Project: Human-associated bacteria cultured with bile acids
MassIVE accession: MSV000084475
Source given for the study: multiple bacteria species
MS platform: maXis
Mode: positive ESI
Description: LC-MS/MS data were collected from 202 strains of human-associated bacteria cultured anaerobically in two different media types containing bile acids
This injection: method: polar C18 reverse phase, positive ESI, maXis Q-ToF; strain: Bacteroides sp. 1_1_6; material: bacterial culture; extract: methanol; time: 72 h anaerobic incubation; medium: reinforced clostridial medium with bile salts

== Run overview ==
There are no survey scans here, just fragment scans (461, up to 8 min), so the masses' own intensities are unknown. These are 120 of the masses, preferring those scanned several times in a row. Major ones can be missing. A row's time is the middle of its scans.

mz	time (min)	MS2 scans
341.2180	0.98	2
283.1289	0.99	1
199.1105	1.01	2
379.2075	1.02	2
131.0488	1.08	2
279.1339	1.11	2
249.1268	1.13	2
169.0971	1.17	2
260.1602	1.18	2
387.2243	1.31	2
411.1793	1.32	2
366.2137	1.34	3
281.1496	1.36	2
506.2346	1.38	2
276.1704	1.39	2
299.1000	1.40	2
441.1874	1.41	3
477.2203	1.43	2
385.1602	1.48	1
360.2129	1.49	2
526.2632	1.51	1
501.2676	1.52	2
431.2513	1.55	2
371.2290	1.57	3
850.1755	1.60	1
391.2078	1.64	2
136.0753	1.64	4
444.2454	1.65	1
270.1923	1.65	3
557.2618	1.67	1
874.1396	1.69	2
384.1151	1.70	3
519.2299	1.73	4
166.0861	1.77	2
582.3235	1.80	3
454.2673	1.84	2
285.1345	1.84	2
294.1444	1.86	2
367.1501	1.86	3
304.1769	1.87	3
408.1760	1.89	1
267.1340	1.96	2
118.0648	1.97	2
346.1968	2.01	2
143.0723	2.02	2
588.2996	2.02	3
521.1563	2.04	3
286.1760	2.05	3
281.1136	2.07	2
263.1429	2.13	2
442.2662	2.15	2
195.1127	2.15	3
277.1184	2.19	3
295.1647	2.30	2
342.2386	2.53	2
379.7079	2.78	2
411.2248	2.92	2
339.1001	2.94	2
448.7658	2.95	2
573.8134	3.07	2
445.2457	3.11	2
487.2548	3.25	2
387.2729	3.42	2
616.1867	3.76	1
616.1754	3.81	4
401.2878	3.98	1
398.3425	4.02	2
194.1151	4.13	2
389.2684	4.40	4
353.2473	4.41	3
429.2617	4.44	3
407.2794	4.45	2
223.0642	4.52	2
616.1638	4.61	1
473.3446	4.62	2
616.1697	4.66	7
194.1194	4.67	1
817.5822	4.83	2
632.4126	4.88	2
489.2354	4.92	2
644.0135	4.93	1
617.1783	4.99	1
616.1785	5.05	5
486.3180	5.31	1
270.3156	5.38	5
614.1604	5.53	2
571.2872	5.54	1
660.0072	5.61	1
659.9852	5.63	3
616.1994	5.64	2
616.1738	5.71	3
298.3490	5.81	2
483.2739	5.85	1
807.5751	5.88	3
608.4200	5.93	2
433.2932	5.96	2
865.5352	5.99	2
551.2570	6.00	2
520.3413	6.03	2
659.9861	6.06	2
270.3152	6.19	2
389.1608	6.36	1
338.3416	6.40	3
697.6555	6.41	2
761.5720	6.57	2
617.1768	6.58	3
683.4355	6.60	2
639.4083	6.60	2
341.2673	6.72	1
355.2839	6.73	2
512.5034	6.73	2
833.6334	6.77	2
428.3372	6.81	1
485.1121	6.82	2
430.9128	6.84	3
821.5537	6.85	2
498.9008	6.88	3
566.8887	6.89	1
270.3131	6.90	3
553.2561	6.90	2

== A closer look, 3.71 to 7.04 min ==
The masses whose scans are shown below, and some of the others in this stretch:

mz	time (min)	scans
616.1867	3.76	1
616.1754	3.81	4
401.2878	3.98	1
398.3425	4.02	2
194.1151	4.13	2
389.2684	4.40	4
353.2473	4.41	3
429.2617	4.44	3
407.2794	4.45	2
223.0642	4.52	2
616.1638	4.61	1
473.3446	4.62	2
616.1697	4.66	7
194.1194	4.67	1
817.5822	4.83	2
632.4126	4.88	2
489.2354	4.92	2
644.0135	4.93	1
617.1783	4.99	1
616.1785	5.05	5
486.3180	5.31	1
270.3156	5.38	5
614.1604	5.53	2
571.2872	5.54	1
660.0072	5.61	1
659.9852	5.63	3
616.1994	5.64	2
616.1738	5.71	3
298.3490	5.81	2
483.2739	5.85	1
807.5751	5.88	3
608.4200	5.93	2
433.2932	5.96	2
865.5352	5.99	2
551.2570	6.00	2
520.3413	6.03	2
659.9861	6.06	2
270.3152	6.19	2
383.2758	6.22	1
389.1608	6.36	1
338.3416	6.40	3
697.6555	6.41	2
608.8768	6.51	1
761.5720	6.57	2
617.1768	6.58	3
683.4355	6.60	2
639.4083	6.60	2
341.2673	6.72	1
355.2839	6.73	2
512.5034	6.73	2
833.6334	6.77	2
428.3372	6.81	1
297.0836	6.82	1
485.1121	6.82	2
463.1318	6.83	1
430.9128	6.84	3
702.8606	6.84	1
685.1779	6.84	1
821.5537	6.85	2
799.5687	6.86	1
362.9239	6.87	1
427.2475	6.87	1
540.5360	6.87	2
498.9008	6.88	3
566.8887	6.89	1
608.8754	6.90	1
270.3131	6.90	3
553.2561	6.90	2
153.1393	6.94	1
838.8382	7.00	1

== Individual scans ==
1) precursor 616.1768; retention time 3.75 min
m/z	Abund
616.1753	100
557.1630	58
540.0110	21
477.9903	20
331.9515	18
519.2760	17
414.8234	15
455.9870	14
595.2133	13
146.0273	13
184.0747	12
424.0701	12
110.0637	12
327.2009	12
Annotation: Formula: undetermined. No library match.

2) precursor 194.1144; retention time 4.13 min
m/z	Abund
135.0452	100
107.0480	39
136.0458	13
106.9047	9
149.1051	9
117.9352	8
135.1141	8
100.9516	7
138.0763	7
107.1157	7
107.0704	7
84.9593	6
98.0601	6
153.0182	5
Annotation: Fragments with one fitting formula: 107.0704 C4H11O3+, 98.0601 C5H8NO+. Formula: undetermined. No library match.

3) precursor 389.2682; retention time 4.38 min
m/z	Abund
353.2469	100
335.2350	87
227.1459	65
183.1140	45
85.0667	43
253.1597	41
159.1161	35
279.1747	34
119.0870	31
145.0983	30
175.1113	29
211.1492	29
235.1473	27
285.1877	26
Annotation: Ion C24H37O4+, likely [M+H]+ of C24H36O4; structure open.

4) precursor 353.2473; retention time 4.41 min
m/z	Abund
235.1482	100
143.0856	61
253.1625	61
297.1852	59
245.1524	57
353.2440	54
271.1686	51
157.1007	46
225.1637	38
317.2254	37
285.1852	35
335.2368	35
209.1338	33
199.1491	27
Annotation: Comes out with scan 3, and the two masses fit one molecule, C24H36O4, as [M+H]+ there and [M+H-2H2O]+ here. From this scan alone: Precursor loses H2O to 335.2368, 2 H2O to 317.2254, C4H8 to 297.1852, C5H8 to 285.1852. Fragments with one fitting formula: 157.1007 C12H13+, 143.0856 C11H11+. Formula: undetermined. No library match.

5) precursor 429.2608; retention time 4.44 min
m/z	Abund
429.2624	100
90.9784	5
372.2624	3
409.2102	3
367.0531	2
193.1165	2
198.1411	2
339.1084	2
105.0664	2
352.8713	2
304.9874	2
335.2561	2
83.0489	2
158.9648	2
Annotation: Ion formula probably C24H38NaO5+.

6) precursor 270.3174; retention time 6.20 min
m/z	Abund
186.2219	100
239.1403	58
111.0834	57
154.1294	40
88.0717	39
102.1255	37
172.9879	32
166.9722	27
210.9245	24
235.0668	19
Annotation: The ion is C18H40N+. A better scan would help confirm this.

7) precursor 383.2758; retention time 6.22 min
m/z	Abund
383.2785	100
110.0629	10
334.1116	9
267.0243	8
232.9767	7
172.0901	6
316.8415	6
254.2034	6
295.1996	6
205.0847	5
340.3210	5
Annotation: Ion formula probably C20H40NaO5+. This ion alone may not settle the call.

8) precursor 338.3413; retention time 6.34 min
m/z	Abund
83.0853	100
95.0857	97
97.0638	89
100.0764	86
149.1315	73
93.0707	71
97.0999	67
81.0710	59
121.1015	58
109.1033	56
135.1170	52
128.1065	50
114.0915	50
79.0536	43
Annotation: Ion C22H44NO+, likely [M+H]+ of C22H43NO; structure open. Class: Fatty Acyls.
Annotated peaks:
- 149.1315: C11H17+
- 135.1170: C10H15+
- 128.1065: C7H14NO+
- 121.1015: C9H13+
- 114.0915: C6H12NO+
- 100.0764: C5H10NO+
- 97.0638: C6H9O+
- 95.0857: C7H11+
- 83.0853: C6H11+
- 79.0536: C6H7+

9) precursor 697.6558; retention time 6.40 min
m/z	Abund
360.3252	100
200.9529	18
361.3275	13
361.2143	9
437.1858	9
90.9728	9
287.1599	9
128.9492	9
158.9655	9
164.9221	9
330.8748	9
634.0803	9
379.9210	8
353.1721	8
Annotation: Appears at about the same time as scan 8, and the two masses fit one molecule, C22H43NO, as [M+H]+ there and [2M+Na]+ here. So this ion is probably C44H86N2NaO2+.
Annotated peaks:
- 360.3252: C24H42NO+

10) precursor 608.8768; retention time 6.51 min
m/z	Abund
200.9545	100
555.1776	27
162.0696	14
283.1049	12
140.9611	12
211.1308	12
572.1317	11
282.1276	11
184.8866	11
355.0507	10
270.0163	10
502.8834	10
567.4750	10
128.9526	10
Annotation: Reads as inorganic or metal-containing ion. A better scan would help confirm this.

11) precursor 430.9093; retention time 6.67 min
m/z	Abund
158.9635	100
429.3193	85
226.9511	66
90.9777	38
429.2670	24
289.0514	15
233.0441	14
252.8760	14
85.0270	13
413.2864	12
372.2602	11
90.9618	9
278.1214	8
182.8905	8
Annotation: Reads as inorganic or metal-containing ion.

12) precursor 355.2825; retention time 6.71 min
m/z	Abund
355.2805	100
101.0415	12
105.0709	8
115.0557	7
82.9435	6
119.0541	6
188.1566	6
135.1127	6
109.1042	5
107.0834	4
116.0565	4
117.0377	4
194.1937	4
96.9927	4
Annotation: Formula: undetermined. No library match.

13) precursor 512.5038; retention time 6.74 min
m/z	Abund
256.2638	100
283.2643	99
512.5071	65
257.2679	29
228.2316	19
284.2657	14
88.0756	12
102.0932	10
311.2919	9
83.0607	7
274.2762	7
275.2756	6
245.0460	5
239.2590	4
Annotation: Fragments with one fitting formula: 88.0756 C4H10NO+, 83.0607 C4H7N2+. Formula: undetermined. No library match.

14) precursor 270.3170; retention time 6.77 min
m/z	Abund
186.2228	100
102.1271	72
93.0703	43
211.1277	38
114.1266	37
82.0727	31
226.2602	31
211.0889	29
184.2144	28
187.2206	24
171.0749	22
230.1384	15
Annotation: Formula: undetermined. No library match.

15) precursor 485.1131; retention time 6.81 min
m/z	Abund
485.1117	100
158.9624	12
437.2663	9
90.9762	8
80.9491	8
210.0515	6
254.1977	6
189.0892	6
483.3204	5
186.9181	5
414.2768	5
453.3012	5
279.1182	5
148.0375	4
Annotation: Ion formula probably C23H21F3N2NaO3S+. This ion alone may not settle the call.

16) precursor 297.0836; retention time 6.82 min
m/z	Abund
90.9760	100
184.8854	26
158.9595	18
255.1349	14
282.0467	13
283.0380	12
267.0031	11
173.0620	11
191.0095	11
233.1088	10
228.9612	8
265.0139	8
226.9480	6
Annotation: Reads as inorganic or metal-containing ion.

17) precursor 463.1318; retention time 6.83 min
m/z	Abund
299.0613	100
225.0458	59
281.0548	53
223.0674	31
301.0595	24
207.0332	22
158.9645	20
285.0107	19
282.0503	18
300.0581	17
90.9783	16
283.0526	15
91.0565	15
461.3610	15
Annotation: Formula: undetermined. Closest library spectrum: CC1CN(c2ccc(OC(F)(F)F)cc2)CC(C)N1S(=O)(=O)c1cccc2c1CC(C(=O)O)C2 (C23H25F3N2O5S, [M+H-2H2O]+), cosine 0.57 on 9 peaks; too weak to name it.

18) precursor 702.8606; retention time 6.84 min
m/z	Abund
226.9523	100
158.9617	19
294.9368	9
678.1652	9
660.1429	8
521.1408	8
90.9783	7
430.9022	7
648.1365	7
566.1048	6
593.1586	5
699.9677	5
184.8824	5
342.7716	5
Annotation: Reads as salt cluster ion. A better scan would help confirm this.

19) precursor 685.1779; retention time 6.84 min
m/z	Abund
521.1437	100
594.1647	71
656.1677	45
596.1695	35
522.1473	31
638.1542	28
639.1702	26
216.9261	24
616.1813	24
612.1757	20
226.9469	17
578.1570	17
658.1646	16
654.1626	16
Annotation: Precursor loses HCN to 658.1646, CH2O2 to 639.1702. Formula: undetermined. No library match.

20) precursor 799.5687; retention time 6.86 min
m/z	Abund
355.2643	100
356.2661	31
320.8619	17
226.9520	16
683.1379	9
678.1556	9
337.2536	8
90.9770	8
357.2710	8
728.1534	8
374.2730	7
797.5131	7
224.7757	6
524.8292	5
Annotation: Ion formula probably C48H79O9+. A better scan would help confirm this.
Structure candidates for C48H78O9 [M+H]+, most likely first:
- CC(CCC(=O)OC1CCC2(C)C(C1)CC(O)C1C2CC(O)C2(C)C(C(C)CCC(=O)O)CCC12)C1CCC2C3C(O)CC4CC(O)CCC4(C)C3CC(O)C12C (0.14)
- something else (0.86)
Annotated peaks:
- 355.2643: C24H35O2+
- 337.2536: C24H33O+

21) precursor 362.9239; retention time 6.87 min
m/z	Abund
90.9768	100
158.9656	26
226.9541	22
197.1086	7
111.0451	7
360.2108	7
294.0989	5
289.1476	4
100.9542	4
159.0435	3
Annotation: Reads as salt cluster ion.

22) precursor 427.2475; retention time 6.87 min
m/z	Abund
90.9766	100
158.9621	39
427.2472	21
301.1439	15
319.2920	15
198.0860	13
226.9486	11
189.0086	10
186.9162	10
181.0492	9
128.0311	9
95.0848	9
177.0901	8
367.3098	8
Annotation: Ion formula probably C24H36NaO5+. A better scan would help confirm this. Much of the strong signal is not assigned to this ion.

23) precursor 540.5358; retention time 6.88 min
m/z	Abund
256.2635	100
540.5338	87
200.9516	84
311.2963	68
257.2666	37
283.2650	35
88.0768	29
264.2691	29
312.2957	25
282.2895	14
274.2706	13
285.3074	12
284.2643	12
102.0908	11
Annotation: Ion formula probably C34H70NO3+. A better scan would help confirm this.

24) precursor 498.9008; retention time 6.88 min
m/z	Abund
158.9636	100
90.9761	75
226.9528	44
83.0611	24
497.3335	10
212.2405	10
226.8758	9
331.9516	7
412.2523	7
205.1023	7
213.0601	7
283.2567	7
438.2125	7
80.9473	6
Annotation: Reads as salt cluster ion.

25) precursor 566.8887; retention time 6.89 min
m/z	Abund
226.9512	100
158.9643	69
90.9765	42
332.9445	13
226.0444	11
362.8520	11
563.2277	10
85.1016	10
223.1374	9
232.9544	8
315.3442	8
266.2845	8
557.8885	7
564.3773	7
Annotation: Reads as salt cluster ion. A better scan would help confirm this.

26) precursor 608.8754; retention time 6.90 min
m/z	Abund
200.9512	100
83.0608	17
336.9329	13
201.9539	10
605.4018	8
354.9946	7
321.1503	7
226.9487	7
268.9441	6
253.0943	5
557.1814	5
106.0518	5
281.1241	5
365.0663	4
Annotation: Reads as inorganic or metal-containing ion. A better scan would help confirm this.

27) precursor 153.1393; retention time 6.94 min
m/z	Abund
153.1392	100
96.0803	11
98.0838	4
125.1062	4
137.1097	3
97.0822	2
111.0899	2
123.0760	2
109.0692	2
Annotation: The ion is C9H17N2+. Class: Azepanes. A better scan would help confirm this.
Annotated peaks:
- 153.1392: C9H17N2+ precursor
- 125.1062: C7H13N2+ (C2H4 lost)
- 96.0803: C6H10N+ (C3H7N lost)

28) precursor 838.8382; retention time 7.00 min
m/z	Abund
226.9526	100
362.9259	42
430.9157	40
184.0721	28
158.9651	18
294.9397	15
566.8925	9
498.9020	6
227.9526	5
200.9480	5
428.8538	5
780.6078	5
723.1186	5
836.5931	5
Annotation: Reads as salt cluster ion.

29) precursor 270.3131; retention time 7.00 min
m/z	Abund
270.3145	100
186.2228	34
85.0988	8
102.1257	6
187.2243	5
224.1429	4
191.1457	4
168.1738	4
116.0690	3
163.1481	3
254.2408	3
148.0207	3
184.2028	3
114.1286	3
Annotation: Formula: undetermined. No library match.

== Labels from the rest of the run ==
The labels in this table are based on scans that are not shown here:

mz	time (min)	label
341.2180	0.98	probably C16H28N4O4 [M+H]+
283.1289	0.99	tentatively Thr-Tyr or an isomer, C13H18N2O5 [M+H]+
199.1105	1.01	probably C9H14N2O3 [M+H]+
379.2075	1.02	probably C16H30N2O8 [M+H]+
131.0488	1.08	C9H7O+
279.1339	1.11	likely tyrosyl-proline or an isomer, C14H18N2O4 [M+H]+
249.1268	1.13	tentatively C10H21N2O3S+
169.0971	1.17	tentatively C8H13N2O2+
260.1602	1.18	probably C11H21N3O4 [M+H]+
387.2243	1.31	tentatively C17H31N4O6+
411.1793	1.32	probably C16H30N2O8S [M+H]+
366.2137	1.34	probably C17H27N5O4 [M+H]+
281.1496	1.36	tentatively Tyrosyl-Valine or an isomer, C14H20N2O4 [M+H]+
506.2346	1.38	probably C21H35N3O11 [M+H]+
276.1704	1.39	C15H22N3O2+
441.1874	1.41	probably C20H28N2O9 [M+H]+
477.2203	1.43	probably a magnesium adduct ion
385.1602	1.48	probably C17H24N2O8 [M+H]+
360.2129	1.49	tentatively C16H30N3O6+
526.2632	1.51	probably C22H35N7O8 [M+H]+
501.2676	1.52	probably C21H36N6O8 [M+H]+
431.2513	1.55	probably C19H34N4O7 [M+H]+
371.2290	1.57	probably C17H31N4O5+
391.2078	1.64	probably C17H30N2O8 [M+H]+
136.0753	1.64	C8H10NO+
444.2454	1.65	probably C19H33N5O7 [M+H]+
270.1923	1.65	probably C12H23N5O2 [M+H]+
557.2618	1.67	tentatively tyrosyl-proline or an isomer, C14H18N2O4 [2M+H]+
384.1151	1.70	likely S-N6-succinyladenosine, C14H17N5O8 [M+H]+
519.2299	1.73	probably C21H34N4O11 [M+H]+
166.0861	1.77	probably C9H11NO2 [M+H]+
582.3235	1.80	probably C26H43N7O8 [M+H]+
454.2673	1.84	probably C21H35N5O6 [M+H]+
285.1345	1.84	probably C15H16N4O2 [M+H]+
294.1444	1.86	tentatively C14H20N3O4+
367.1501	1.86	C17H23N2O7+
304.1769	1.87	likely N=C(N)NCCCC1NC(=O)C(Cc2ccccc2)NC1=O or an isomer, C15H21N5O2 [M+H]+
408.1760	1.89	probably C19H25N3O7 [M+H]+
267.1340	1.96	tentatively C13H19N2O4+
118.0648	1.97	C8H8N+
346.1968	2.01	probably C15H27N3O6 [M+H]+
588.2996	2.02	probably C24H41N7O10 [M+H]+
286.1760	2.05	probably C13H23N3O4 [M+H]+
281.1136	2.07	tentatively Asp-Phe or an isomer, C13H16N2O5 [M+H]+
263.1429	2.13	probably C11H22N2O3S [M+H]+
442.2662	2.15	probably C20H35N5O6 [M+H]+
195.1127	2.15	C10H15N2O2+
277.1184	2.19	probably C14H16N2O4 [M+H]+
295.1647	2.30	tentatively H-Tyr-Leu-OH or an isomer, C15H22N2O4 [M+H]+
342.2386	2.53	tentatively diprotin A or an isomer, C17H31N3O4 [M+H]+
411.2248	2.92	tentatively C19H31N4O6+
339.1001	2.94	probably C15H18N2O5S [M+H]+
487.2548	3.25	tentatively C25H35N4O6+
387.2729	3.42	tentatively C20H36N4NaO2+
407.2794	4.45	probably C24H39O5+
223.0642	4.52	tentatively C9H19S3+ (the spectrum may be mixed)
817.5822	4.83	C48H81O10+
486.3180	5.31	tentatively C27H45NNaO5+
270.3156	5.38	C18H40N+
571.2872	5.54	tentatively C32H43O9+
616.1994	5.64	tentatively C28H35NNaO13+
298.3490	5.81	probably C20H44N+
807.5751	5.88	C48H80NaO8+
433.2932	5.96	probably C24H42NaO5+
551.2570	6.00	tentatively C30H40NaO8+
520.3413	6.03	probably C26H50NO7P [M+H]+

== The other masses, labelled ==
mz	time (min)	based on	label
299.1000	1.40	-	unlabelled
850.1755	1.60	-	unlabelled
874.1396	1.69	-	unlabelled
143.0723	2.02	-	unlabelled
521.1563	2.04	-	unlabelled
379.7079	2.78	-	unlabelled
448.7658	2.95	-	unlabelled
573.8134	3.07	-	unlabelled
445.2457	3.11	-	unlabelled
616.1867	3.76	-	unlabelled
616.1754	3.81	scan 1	unlabelled
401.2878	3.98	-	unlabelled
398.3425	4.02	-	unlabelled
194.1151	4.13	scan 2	unlabelled
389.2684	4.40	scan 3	probably C24H36O4 [M+H]+
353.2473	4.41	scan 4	unlabelled
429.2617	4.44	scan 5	tentatively C24H38NaO5+
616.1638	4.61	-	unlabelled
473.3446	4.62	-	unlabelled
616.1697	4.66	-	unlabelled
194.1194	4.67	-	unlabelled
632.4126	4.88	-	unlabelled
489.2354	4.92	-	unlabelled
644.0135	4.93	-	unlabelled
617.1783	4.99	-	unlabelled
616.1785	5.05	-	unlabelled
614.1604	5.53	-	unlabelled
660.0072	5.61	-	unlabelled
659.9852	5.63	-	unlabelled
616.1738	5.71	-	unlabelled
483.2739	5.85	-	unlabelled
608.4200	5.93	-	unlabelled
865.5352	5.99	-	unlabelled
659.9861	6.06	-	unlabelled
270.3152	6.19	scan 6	probably C18H40N+
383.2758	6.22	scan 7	tentatively C20H40NaO5+
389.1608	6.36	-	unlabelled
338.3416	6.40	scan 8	probably C22H43NO [M+H]+
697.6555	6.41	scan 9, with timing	probably [2M+Na]+ of the molecule that gives 338.3416 (C22H43NO)
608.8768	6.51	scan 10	probably an inorganic or metal-containing ion
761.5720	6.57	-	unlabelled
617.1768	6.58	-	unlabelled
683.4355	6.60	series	probably a PEG-type polymer or detergent, one of a series 44.026 Da apart in neutral mass
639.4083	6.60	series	probably a PEG-type polymer or detergent, one of a series 44.026 Da apart in neutral mass
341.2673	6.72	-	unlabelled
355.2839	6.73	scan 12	unlabelled
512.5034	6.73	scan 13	unlabelled
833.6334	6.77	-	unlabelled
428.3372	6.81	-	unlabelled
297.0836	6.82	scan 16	probably an inorganic or metal-containing ion
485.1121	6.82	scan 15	tentatively C23H21F3N2NaO3S+
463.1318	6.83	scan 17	unlabelled
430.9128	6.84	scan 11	probably an inorganic or metal-containing ion
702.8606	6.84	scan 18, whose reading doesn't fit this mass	unlabelled
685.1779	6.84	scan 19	unlabelled
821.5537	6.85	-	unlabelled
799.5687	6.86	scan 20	tentatively C48H79O9+
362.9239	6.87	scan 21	probably a salt cluster ion
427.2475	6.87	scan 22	tentatively C24H36NaO5+ (the spectrum may be mixed)
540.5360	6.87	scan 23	tentatively C34H70NO3+
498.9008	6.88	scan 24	probably a salt cluster ion
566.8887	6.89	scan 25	probably a salt cluster ion
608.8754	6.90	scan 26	probably an inorganic or metal-containing ion
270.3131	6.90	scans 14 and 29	unlabelled
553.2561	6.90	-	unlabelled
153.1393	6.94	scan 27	probably C9H17N2+
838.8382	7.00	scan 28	probably a salt cluster ion

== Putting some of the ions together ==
- At 6.40 min, 2 masses probably come from one molecule, C22H43NO: 338.3416 [M+H]+ and 697.6555 [2M+Na]+.